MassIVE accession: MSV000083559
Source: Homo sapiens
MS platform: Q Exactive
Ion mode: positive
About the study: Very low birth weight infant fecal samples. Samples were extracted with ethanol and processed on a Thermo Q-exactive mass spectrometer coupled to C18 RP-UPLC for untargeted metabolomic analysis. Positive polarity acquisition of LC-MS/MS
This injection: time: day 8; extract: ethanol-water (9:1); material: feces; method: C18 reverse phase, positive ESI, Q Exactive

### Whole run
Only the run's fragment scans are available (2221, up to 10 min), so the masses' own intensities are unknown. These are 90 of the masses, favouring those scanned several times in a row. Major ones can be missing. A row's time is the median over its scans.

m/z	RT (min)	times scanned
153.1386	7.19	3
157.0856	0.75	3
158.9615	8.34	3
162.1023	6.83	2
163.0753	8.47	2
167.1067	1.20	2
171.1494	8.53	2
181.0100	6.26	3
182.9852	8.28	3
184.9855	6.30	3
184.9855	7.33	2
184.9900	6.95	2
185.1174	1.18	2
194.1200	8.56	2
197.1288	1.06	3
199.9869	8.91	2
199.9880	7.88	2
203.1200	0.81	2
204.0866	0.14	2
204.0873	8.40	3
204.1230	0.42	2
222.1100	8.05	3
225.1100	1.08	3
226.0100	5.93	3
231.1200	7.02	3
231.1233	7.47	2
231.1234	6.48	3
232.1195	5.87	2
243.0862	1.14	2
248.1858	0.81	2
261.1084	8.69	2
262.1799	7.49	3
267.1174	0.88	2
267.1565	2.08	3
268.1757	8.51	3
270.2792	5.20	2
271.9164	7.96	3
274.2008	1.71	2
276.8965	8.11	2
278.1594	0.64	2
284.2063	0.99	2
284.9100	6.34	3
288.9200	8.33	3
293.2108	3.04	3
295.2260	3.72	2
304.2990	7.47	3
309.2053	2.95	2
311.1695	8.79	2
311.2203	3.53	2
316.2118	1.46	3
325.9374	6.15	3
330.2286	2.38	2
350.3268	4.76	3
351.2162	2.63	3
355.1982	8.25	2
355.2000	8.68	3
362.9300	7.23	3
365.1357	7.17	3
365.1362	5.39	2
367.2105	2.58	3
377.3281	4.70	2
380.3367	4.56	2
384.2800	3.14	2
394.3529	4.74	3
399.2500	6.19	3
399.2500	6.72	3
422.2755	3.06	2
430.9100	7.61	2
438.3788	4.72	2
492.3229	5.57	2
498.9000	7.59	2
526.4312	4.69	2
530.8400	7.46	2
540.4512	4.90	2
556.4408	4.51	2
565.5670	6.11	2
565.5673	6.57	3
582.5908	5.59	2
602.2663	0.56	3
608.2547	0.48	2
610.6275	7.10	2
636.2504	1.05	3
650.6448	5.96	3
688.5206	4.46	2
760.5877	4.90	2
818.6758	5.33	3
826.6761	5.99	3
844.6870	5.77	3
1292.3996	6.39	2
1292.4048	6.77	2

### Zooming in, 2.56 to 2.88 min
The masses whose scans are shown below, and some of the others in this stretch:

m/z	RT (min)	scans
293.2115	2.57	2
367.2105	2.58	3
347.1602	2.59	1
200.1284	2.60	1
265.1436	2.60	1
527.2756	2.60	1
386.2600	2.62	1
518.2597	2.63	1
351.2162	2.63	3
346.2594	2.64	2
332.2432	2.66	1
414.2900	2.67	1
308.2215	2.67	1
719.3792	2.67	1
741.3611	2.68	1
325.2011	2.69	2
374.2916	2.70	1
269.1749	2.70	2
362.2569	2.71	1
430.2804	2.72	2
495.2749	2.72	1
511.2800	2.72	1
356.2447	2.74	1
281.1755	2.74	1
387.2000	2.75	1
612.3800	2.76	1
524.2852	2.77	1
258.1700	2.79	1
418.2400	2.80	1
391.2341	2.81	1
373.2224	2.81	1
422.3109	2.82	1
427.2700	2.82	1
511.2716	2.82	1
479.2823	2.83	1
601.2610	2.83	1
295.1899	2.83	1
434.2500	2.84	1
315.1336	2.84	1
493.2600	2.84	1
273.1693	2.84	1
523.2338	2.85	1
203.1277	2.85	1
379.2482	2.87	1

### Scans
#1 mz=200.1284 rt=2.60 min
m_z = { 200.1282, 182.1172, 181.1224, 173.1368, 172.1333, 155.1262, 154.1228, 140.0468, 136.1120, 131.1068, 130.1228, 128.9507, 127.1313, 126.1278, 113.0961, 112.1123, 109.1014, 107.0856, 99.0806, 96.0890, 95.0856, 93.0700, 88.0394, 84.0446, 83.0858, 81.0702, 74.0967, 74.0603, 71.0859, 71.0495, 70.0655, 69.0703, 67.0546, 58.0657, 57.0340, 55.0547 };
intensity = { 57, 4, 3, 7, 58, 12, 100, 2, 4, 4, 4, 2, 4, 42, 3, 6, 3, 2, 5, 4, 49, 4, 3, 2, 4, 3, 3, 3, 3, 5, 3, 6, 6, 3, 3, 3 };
Composition C10H18NO3+; not identified further. Confidence 0.99. Likely class: Carboxylic acids and derivatives.
Annotated peaks:
- 67.0546 = C5H7+ (C5H11NO3 lost)
- 69.0703 = C5H9+ (C5H9NO3 lost)
- 71.0495 = C4H7O+ (C6H11NO2 lost)
- 95.0856 = C7H11+ (C3H7NO3 lost)
- 99.0806 = C6H11O+ (C4H7NO2 lost)
- 112.1123 = C7H14N+ (C3H4O3 lost)
- 126.1278 = C8H16N+ (C2H2O3 lost)
- 131.1068 = C7H15O2+ (C3H3NO lost)
- 154.1228 = C9H16NO+ (CH2O2 lost)
- 172.1333 = C9H18NO2+ (CO lost)
- 182.1172 = C10H16NO2+ (H2O lost)
- 200.1282 = precursor

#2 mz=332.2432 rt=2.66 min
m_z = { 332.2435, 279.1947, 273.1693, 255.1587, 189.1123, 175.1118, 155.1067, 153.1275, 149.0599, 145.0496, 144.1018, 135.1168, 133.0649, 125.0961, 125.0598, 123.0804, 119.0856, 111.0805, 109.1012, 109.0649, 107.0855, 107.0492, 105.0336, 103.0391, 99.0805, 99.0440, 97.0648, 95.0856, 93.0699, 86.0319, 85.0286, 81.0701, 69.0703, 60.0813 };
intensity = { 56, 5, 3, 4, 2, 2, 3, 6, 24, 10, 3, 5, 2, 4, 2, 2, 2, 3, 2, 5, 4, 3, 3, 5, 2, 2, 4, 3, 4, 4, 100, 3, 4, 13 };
Lipid: CAR 10:0;O (C17H33NO5, [M+H]+).
Annotated peaks:
- 60.0813 = C3H10N+
- 69.0703 = C5H9+
- 85.0286 = C4H5O2+
- 103.0391 = C4H7O3+
- 107.0855 = C8H11+
- 109.0649 = C7H9O+
- 125.0961 = C8H13O+
- 135.1168 = C10H15+
- 145.0496 = C6H9O4+ (C11H25NO lost)
- 149.0599 = C9H9O2+
- 153.1275 = C10H17O+ (C7H17NO4 lost)
- 279.1947 = C17H27O3+ (2 H2O + NH3 lost)
- 332.2435 = precursor

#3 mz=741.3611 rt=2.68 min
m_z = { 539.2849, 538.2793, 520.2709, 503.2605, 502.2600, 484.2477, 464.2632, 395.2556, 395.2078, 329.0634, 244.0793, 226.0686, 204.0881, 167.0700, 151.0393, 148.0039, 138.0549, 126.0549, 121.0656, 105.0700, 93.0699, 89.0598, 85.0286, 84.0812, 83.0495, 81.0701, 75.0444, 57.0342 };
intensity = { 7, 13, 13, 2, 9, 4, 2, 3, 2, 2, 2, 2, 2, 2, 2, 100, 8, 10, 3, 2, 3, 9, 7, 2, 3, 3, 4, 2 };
Losses from the precursor: C8H13NO5 to 538.2793. Small ions: 89.0598 C4H9O2+, 85.0286 C4H5O2+.

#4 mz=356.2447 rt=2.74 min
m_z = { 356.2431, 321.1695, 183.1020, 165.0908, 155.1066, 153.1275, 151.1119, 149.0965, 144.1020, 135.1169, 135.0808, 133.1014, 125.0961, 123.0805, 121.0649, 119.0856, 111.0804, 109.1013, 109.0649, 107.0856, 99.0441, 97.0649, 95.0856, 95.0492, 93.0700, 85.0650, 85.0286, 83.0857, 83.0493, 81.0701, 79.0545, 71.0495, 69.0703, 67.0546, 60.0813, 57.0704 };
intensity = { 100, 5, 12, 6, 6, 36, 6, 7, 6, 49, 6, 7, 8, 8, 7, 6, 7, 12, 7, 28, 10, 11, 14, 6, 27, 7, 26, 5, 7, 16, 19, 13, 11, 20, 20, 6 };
[M+H]+ of CAR 12:2;O, C19H33NO5 (rule-based lipid annotation).
Annotated peaks:
- 57.0704 = C4H9+
- 60.0813 = C3H10N+
- 67.0546 = C5H7+
- 69.0703 = C5H9+
- 71.0495 = C4H7O+
- 79.0545 = C6H7+
- 81.0701 = C6H9+
- 83.0493 = C5H7O+
- 83.0857 = C6H11+
- 85.0286 = C4H5O2+
- 85.0650 = C5H9O+
- 93.0700 = C7H9+
- 95.0492 = C6H7O+
- 95.0856 = C7H11+
- 97.0649 = C6H9O+
- 99.0441 = C5H7O2+
- 107.0856 = C8H11+
- 109.0649 = C7H9O+
- 109.1013 = C8H13+
- 111.0804 = C7H11O+
- 119.0856 = C9H11+
- 121.0649 = C8H9O+
- 123.0805 = C8H11O+
- 125.0961 = C8H13O+
- 133.1014 = C10H13+
- 135.0808 = C9H11O+
- 135.1169 = C10H15+
- 144.1020 = C7H14NO2+
- 149.0965 = C10H13O+
- 151.1119 = C10H15O+
- 153.1275 = C10H17O+
- 155.1066 = C9H15O2+
- 165.0908 = C10H13O2+ (C9H21NO3 lost)
- 183.1020 = C10H15O3+ (C9H19NO2 lost)
- 356.2431 = precursor

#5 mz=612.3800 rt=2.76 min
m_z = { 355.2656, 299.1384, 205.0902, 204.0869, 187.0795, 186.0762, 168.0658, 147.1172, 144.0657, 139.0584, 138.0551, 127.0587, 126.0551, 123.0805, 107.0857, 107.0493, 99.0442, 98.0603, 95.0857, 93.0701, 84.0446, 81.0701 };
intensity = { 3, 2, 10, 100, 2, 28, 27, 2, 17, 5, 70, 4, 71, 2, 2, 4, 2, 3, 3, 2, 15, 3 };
Composition C32H54NO10+; not identified further. Confidence 0.99. Likely class: Steroids and steroid derivatives.
Annotated peaks:
- 84.0446 = C4H6NO+
- 107.0493 = C7H7O+
- 126.0551 = C6H8NO2+
- 138.0551 = C7H8NO2+
- 144.0657 = C6H10NO3+
- 168.0658 = C8H10NO3+
- 186.0762 = C8H12NO4+
- 204.0869 = C8H14NO5+

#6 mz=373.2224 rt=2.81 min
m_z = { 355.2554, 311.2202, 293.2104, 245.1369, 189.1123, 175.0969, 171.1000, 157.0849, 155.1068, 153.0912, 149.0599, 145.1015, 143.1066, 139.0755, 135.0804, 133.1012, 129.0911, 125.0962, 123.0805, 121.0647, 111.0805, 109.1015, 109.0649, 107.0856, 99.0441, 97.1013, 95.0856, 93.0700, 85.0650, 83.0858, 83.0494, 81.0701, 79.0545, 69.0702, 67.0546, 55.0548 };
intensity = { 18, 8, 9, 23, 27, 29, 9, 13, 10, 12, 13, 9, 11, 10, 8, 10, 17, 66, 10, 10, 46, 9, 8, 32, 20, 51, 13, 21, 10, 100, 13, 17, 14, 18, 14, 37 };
Ion formula probably C19H33O7+. Confidence 0.88.
Annotated peaks:
- 55.0548 = C4H7+
- 67.0546 = C5H7+
- 69.0702 = C5H9+
- 79.0545 = C6H7+
- 81.0701 = C6H9+
- 83.0494 = C5H7O+
- 83.0858 = C6H11+
- 85.0650 = C5H9O+
- 93.0700 = C7H9+
- 95.0856 = C7H11+
- 97.1013 = C7H13+
- 99.0441 = C5H7O2+
- 107.0856 = C8H11+
- 109.0649 = C7H9O+
- 109.1015 = C8H13+
- 111.0805 = C7H11O+
- 121.0647 = C8H9O+
- 123.0805 = C8H11O+
- 125.0962 = C8H13O+
- 129.0911 = C7H13O2+
- 133.1012 = C10H13+
- 135.0804 = C9H11O+
- 139.0755 = C8H11O2+
- 143.1066 = C8H15O2+
- 145.1015 = C11H13+
- 149.0599 = C9H9O2+
- 153.0912 = C9H13O2+
- 155.1068 = C9H15O2+
- 157.0849 = C8H13O3+
- 175.0969 = C8H15O4+ (C11H18O3 lost)
- 189.1123 = C9H17O4+ (C10H16O3 lost)
- 245.1369 = C12H21O5+ (C7H12O2 lost)
- 293.2104 = C18H29O3+ (CH4O4 lost)
- 311.2202 = C18H31O4+ (CH2O3 lost)

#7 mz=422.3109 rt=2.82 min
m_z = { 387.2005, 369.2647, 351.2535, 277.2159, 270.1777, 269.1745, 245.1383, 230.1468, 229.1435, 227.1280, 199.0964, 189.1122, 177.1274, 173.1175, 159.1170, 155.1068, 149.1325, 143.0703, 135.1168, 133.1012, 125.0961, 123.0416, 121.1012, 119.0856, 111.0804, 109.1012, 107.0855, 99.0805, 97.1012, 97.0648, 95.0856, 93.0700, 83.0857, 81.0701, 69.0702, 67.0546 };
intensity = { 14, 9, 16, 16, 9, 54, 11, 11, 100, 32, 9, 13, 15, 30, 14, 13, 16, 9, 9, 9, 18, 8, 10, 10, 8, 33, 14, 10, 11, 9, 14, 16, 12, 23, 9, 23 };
A weak lead: MG 18:1;O3, C21H40O7, [M+NH4]+. Confidence 0.52.
Annotated peaks:
- 67.0546 = C5H7+
- 69.0702 = C5H9+
- 81.0701 = C6H9+
- 83.0857 = C6H11+
- 93.0700 = C7H9+
- 95.0856 = C7H11+
- 97.0648 = C6H9O+
- 97.1012 = C7H13+
- 99.0805 = C6H11O+
- 107.0855 = C8H11+
- 109.1012 = C8H13+
- 111.0804 = C7H11O+
- 119.0856 = C9H11+
- 121.1012 = C9H13+
- 125.0961 = C8H13O+
- 133.1012 = C10H13+
- 135.1168 = C10H15+
- 143.0703 = C7H11O3+
- 149.1325 = C11H17+
- 155.1068 = C9H15O2+
- 159.1170 = C12H15+
- 173.1175 = C9H17O3+
- 177.1274 = C12H17O+
- 189.1122 = C9H17O4+
- 199.0964 = C10H15O4+
- 227.1280 = C12H19O4+
- 229.1435 = C12H21O4+
- 277.2159 = C18H29O2+
- 351.2535 = C21H35O4+
- 369.2647 = C21H37O5+ (2 H2O + NH3 lost)

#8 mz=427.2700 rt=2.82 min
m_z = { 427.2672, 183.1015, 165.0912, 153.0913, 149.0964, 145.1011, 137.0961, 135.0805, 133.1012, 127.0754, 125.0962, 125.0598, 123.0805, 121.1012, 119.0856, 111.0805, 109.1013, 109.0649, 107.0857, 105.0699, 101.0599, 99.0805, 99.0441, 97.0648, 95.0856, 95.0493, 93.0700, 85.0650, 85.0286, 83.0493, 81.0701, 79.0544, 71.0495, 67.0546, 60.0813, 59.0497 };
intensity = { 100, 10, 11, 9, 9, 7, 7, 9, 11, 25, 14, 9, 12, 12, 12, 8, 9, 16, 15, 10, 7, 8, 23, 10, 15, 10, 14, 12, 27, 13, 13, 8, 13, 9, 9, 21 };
Ion formula probably C21H40NaO7+. This ion alone may not settle the call. Confidence 0.65.
Annotated peaks:
- 59.0497 = C3H7O+
- 67.0546 = C5H7+
- 71.0495 = C4H7O+
- 79.0544 = C6H7+
- 81.0701 = C6H9+
- 83.0493 = C5H7O+
- 85.0286 = C4H5O2+
- 85.0650 = C5H9O+
- 93.0700 = C7H9+
- 95.0493 = C6H7O+
- 95.0856 = C7H11+
- 97.0648 = C6H9O+
- 99.0441 = C5H7O2+
- 99.0805 = C6H11O+
- 101.0599 = C5H9O2+
- 105.0699 = C8H9+
- 107.0857 = C8H11+
- 109.0649 = C7H9O+
- 109.1013 = C8H13+
- 111.0805 = C7H11O+
- 119.0856 = C9H11+
- 121.1012 = C9H13+
- 123.0805 = C8H11O+
- 125.0598 = C7H9O2+
- 125.0962 = C8H13O+
- 127.0754 = C7H11O2+
- 133.1012 = C10H13+
- 135.0805 = C9H11O+
- 137.0961 = C9H13O+
- 145.1011 = C11H13+
- 149.0964 = C10H13O+
- 153.0913 = C9H13O2+
- 165.0912 = C10H13O2+
- 183.1015 = C10H15O3+
- 427.2672 = precursor

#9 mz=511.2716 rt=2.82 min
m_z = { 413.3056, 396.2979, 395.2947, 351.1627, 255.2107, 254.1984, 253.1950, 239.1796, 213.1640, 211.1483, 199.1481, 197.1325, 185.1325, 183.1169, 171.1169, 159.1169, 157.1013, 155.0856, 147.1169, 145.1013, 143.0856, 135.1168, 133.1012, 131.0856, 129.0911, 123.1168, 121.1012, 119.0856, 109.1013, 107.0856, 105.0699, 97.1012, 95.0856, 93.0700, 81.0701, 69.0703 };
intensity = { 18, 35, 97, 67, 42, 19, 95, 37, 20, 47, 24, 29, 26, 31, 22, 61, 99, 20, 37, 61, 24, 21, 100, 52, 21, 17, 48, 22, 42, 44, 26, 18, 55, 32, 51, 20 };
C27H43O7S+; most likely C27H42O7S as [M+H]+. No structure assigned. Confidence 0.75. Likely class: Steroids and steroid derivatives.
Annotated peaks:
- 69.0703 = C5H9+
- 81.0701 = C6H9+
- 93.0700 = C7H9+
- 95.0856 = C7H11+
- 97.1012 = C7H13+
- 105.0699 = C8H9+
- 107.0856 = C8H11+
- 109.1013 = C8H13+
- 119.0856 = C9H11+
- 121.1012 = C9H13+
- 123.1168 = C9H15+
- 129.0911 = C7H13O2+
- 131.0856 = C10H11+
- 133.1012 = C10H13+
- 135.1168 = C10H15+
- 143.0856 = C11H11+
- 145.1013 = C11H13+
- 147.1169 = C11H15+
- 155.0856 = C12H11+
- 157.1013 = C12H13+
- 159.1169 = C12H15+
- 171.1169 = C13H15+
- 183.1169 = C14H15+
- 185.1325 = C14H17+
- 197.1325 = C15H17+
- 199.1481 = C15H19+
- 211.1483 = C16H19+
- 213.1640 = C16H21+
- 239.1796 = C18H23+
- 253.1950 = C19H25+
- 255.2107 = C19H27+
- 351.1627 = C19H27O4S+ (C8H16O3 lost)
- 413.3056 = C27H41O3+ (H2O4S lost)

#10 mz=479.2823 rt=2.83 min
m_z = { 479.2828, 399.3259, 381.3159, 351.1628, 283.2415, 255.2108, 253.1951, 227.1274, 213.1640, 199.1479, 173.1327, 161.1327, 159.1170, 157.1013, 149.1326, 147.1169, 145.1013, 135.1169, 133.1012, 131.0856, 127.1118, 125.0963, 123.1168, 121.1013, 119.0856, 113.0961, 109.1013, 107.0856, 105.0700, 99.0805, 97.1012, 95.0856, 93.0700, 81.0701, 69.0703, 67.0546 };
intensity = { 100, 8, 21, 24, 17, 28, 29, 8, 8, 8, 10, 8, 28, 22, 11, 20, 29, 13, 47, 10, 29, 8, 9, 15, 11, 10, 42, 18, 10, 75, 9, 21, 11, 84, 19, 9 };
Ion formula probably C27H43O5S+. Confidence 0.56.
Annotated peaks:
- 67.0546 = C5H7+
- 69.0703 = C5H9+
- 81.0701 = C6H9+
- 93.0700 = C7H9+
- 95.0856 = C7H11+
- 97.1012 = C7H13+
- 99.0805 = C6H11O+
- 105.0700 = C8H9+
- 107.0856 = C8H11+
- 109.1013 = C8H13+
- 113.0961 = C7H13O+
- 119.0856 = C9H11+
- 121.1013 = C9H13+
- 123.1168 = C9H15+
- 125.0963 = C8H13O+
- 127.1118 = C8H15O+
- 131.0856 = C10H11+
- 133.1012 = C10H13+
- 135.1169 = C10H15+
- 145.1013 = C11H13+
- 147.1169 = C11H15+
- 149.1326 = C11H17+
- 157.1013 = C12H13+
- 159.1170 = C12H15+
- 161.1327 = C12H17+
- 173.1327 = C13H17+
- 199.1479 = C15H19+
- 213.1640 = C16H21+
- 227.1274 = C12H19O4+
- 253.1951 = C19H25+
- 255.2108 = C19H27+
- 283.2415 = C21H31+ (C6H12O5S lost)
- 351.1628 = C19H27O4S+ (C8H16O lost)
- 381.3159 = C27H41O+ (H2O4S lost)
- 399.3259 = C27H43O2+ (SO3 lost)
- 479.2828 = precursor

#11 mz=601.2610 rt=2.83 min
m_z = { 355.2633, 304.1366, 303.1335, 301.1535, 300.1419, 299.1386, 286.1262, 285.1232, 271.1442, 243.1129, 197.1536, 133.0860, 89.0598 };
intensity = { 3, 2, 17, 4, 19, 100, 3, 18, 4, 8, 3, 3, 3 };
Composition C33H37N4O7+; not identified further. Confidence 0.95. Likely class: Tetrapyrroles and derivatives.
Annotated peaks:
- 243.1129 = C14H15N2O2+
- 271.1442 = C16H19N2O2+
- 285.1232 = C16H17N2O3+
- 299.1386 = C17H19N2O3+
- 303.1335 = C16H19N2O4+

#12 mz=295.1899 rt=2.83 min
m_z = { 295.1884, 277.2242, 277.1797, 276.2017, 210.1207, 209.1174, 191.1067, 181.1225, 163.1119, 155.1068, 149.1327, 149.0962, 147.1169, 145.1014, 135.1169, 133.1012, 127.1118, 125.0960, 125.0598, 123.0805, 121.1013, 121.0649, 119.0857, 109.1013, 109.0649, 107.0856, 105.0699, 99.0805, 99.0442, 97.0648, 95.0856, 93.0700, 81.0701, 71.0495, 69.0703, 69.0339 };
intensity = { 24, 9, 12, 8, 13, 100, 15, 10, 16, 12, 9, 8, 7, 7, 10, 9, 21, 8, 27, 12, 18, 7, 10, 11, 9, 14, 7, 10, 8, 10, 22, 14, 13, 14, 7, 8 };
C17H27O4+; most likely C17H26O4 as [M+H]+. No structure assigned. Confidence 0.88.
Annotated peaks:
- 69.0339 = C4H5O+
- 69.0703 = C5H9+
- 71.0495 = C4H7O+
- 81.0701 = C6H9+
- 93.0700 = C7H9+
- 95.0856 = C7H11+
- 97.0648 = C6H9O+ (C11H18O3 lost)
- 99.0442 = C5H7O2+ (C12H20O2 lost)
- 99.0805 = C6H11O+ (C11H16O3 lost)
- 105.0699 = C8H9+ (C9H18O4 lost)
- 107.0856 = C8H11+ (C9H16O4 lost)
- 109.0649 = C7H9O+ (C10H18O3 lost)
- 109.1013 = C8H13+ (C9H14O4 lost)
- 119.0857 = C9H11+ (C8H16O4 lost)
- 121.0649 = C8H9O+ (C9H18O3 lost)
- 121.1013 = C9H13+ (C8H14O4 lost)
- 123.0805 = C8H11O+ (C9H16O3 lost)
- 125.0598 = C7H9O2+ (C10H18O2 lost)
- 125.0960 = C8H13O+ (C9H14O3 lost)
- 127.1118 = C8H15O+ (C9H12O3 lost)
- 133.1012 = C10H13+ (C7H14O4 lost)
- 135.1169 = C10H15+ (C7H12O4 lost)
- 145.1014 = C11H13+ (C6H14O4 lost)
- 147.1169 = C11H15+ (C6H12O4 lost)
- 149.0962 = C10H13O+ (C7H14O3 lost)
- 149.1327 = C11H17+ (C6H10O4 lost)
- 155.1068 = C9H15O2+ (C8H12O2 lost)
- 163.1119 = C11H15O+ (C6H12O3 lost)
- 181.1225 = C11H17O2+ (C6H10O2 lost)
- 191.1067 = C12H15O2+ (C5H12O2 lost)
- 209.1174 = C12H17O3+ (C5H10O lost)
- 277.1797 = C17H25O3+ (H2O lost)
- 295.1884 = precursor

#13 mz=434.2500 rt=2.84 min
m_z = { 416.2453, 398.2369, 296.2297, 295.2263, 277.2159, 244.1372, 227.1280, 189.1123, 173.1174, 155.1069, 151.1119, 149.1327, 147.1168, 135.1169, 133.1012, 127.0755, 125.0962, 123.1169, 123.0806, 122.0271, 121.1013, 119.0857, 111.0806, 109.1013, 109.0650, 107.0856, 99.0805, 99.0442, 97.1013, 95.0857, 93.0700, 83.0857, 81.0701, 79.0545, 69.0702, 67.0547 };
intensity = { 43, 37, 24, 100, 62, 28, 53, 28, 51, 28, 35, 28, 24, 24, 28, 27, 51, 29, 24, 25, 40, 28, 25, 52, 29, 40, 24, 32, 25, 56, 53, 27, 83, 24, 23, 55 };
Small ions: 149.1327 C11H17+, 147.1168 C11H15+, 135.1169 C10H15+, 133.1012 C10H13+, 123.1169 C9H15+, 121.1013 C9H13+, 119.0857 C9H11+, 109.1013 C8H13+, 107.0856 C8H11+, 97.1013 C7H13+, 95.0857 C7H11+, 93.0700 C7H9+, 83.0857 C6H11+, 81.0701 C6H9+, 79.0545 C6H7+, 69.0702 C5H9+, 67.0547 C5H7+.

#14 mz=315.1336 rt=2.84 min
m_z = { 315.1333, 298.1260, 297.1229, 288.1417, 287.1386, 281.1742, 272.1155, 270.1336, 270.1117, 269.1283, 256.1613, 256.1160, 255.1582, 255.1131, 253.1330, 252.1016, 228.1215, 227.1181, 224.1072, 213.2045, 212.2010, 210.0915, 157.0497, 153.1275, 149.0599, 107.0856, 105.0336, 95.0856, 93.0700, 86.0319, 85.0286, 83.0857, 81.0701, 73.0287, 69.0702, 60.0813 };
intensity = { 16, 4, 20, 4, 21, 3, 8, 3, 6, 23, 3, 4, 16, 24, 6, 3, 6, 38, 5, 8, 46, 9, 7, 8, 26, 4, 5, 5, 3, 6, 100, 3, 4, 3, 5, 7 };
C17H19N2O4+; most likely C17H18N2O4 as [M+H]+. No structure assigned. This scan alone may not settle the call. Confidence 0.88.
Candidates for C17H18N2O4 [M+H]+, with the chance of each:
- C=CC1=C(C)C(=O)NC1=Cc1[nH]c(C=O)c(CCC(=O)O)c1C 16%
- C=CC1=C(C)C(=Cc2[nH]c(C=O)c(CCC(=O)O)c2C)NC1=O 8%
- not listed 76%
Annotated peaks:
- 60.0813 = C3H10N+
- 69.0702 = C5H9+
- 81.0701 = C6H9+
- 85.0286 = C4H5O2+
- 95.0856 = C7H11+
- 105.0336 = C7H5O+
- 149.0599 = C9H9O2+ (C8H10N2O2 lost)
- 157.0497 = C7H9O4+ (C10H10N2 lost)
- 210.0915 = C14H12NO+ (C3H7NO3 lost)
- 224.1072 = C15H14NO+ (C2H5NO3 lost)
- 227.1181 = C14H15N2O+ (C3H4O3 lost)
- 253.1330 = C16H17N2O+ (CH2O3 lost)
- 255.1131 = C15H15N2O2+ (C2H4O2 lost)
- 269.1283 = C16H17N2O2+ (CH2O2 lost)
- 270.1117 = C16H16NO3+ (CH3NO lost)
- 287.1386 = C16H19N2O3+ (CO lost)
- 297.1229 = C17H17N2O3+ (H2O lost)
- 315.1333 = precursor

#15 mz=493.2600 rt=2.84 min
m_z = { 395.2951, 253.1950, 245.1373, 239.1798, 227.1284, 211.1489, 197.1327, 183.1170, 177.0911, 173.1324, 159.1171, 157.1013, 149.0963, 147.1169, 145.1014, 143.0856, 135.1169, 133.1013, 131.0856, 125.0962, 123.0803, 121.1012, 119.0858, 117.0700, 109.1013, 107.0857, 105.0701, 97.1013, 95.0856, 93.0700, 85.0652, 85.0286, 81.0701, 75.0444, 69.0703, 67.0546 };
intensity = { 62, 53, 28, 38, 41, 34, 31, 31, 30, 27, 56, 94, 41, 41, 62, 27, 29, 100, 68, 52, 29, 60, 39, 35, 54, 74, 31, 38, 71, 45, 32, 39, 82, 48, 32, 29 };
Ranked ion formulas (unconfirmed): C30H37O6+, score 0.34; C27H41O6S+, score 0.18. Small ions: 173.1324 C13H17+, 159.1171 C12H15+, 157.1013 C12H13+, 147.1169 C11H15+, 145.1014 C11H13+, 143.0856 C11H11+, 135.1169 C10H15+, 133.1013 C10H13+, 131.0856 C10H11+, 121.1012 C9H13+, 119.0858 C9H11+, 117.0700 C9H9+, 109.1013 C8H13+, 107.0857 C8H11+, 105.0701 C8H9+, 97.1013 C7H13+, 95.0856 C7H11+, 93.0700 C7H9+, 85.0652 C5H9O+, 85.0286 C4H5O2+, 81.0701 C6H9+, 75.0444 C3H7O2+, 69.0703 C5H9+, 67.0546 C5H7+.

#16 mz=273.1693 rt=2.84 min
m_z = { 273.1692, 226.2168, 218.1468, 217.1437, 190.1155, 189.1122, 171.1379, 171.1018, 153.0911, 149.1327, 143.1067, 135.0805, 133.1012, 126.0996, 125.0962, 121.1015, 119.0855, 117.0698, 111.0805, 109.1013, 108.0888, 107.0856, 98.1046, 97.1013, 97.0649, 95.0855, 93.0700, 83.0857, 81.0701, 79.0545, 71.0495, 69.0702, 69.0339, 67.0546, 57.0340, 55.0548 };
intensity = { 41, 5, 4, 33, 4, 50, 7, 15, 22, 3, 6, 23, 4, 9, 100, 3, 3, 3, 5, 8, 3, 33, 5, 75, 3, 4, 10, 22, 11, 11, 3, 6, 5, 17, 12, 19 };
Ion formula probably C14H25O5+. Confidence 0.85.
Annotated peaks:
- 55.0548 = C4H7+
- 57.0340 = C3H5O+
- 67.0546 = C5H7+
- 69.0339 = C4H5O+
- 69.0702 = C5H9+
- 79.0545 = C6H7+ (C8H18O5 lost)
- 81.0701 = C6H9+ (C8H16O5 lost)
- 83.0857 = C6H11+ (C8H14O5 lost)
- 93.0700 = C7H9+ (C7H16O5 lost)
- 95.0855 = C7H11+ (C7H14O5 lost)
- 97.1013 = C7H13+ (C7H12O5 lost)
- 107.0856 = C8H11+ (C6H14O5 lost)
- 109.1013 = C8H13+ (C6H12O5 lost)
- 111.0805 = C7H11O+ (C7H14O4 lost)
- 125.0962 = C8H13O+ (C6H12O4 lost)
- 133.1012 = C10H13+
- 135.0805 = C9H11O+
- 143.1067 = C8H15O2+ (C6H10O3 lost)
- 153.0911 = C9H13O2+ (C5H12O3 lost)
- 171.1018 = C9H15O3+ (C5H10O2 lost)
- 171.1379 = C10H19O2+ (C4H6O3 lost)
- 189.1122 = C9H17O4+ (C5H8O lost)
- 217.1437 = C11H21O4+ (C3H4O lost)
- 273.1692 = precursor

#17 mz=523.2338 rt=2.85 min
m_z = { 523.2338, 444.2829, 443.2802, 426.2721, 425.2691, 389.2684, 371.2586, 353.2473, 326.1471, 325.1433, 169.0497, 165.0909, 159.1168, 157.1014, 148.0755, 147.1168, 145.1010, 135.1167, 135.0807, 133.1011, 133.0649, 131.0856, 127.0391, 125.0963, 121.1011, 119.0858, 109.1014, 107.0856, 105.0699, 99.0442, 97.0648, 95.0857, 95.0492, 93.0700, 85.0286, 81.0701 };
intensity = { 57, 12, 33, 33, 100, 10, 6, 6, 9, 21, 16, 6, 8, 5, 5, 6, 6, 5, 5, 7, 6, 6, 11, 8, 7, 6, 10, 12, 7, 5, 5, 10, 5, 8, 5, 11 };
Small ions: 159.1168 C12H15+, 157.1014 C12H13+, 147.1168 C11H15+, 145.1010 C11H13+, 133.1011 C10H13+, 131.0856 C10H11+, 121.1011 C9H13+, 119.0858 C9H11+, 109.1014 C8H13+, 107.0856 C8H11+, 105.0699 C8H9+, 95.0857 C7H11+, 93.0700 C7H9+, 81.0701 C6H9+.

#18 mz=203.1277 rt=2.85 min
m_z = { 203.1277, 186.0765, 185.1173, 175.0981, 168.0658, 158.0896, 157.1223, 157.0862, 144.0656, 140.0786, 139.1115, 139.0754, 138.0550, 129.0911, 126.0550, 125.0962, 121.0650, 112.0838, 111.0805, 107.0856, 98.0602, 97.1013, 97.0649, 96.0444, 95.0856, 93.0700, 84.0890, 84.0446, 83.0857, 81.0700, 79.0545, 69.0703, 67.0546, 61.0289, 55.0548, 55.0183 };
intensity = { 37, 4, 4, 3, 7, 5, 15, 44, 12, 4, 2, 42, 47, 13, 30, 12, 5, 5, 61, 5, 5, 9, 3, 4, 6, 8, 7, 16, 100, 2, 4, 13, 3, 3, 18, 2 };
[M+H]+ of C10H18O4; best candidate, uncertain: 8-ethoxy-8-oxooctanoic acid, CCOC(=O)CCCCCCC(=O)O. Confidence 0.66. Likely class: Fatty Acyls.
Candidates for C10H18O4 [M+H]+, with the chance of each:
- 8-ethoxy-8-oxooctanoic acid, CCOC(=O)CCCCCCC(=O)O 66%
- Sebacic acid, O=C(O)CCCCCCCCC(=O)O 4%
- not listed 30%
Annotated peaks:
- 55.0548 = C4H7+ (C6H12O4 lost)
- 69.0703 = C5H9+ (C5H10O4 lost)
- 79.0545 = C6H7+
- 83.0857 = C6H11+ (C4H8O4 lost)
- 93.0700 = C7H9+
- 95.0856 = C7H11+ (C3H8O4 lost)
- 97.1013 = C7H13+ (C3H6O4 lost)
- 107.0856 = C8H11+
- 111.0805 = C7H11O+ (C3H8O3 lost)
- 121.0650 = C8H9O+
- 125.0962 = C8H13O+ (C2H6O3 lost)
- 129.0911 = C7H13O2+ (C3H6O2 lost)
- 139.0754 = C8H11O2+
- 157.0862 = C8H13O3+ (C2H6O lost)
- 157.1223 = C9H17O2+ (CH2O2 lost)
- 185.1173 = C10H17O3+ (H2O lost)
- 203.1277 = precursor

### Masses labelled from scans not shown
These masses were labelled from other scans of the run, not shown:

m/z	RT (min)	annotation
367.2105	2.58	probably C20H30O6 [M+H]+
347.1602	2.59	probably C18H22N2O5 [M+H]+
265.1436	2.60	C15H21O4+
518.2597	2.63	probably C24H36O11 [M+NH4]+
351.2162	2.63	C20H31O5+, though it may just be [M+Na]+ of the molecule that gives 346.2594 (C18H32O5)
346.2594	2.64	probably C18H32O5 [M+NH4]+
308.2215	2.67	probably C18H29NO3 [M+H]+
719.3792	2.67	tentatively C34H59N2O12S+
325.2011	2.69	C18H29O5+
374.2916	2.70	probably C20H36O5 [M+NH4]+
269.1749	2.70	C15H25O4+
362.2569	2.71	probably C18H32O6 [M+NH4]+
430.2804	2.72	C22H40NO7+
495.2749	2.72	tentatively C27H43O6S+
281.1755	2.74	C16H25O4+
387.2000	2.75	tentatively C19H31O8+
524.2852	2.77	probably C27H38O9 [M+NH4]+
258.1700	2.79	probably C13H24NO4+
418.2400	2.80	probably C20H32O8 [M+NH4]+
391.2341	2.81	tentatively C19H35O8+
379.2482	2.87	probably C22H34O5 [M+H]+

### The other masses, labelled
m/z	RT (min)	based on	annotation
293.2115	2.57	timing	probably [M+H-2H2O]+ of the molecule that gives 346.2594 (C18H32O5)
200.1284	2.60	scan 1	C10H18NO3+
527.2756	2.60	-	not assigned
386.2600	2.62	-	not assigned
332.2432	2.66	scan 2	CAR 10:0;O, C17H33NO5 [M+H]+
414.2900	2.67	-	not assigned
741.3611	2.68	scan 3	not assigned
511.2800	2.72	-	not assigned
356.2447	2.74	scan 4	CAR 12:2;O, C19H33NO5 [M+H]+
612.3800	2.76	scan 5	C32H54NO10+
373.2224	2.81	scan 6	tentatively C19H33O7+
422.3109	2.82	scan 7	tentatively MG 18:1;O3, C21H40O7 [M+NH4]+
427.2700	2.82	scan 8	tentatively C21H40NaO7+
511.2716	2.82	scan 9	probably C27H42O7S [M+H]+
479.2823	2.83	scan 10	tentatively C27H43O5S+
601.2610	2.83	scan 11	C33H37N4O7+
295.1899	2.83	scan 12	probably C17H26O4 [M+H]+
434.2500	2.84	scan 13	not assigned
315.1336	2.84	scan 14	probably C17H18N2O4 [M+H]+
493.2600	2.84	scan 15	not assigned
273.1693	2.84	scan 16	tentatively C14H25O5+
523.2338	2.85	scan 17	not assigned
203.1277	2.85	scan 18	tentatively 8-ethoxy-8-oxooctanoic acid, C10H18O4 [M+H]+

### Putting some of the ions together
- At 2.64 min, 2 masses probably come from one molecule, C18H32O5: 346.2594 [M+NH4]+ and 293.2115 [M+H-2H2O]+.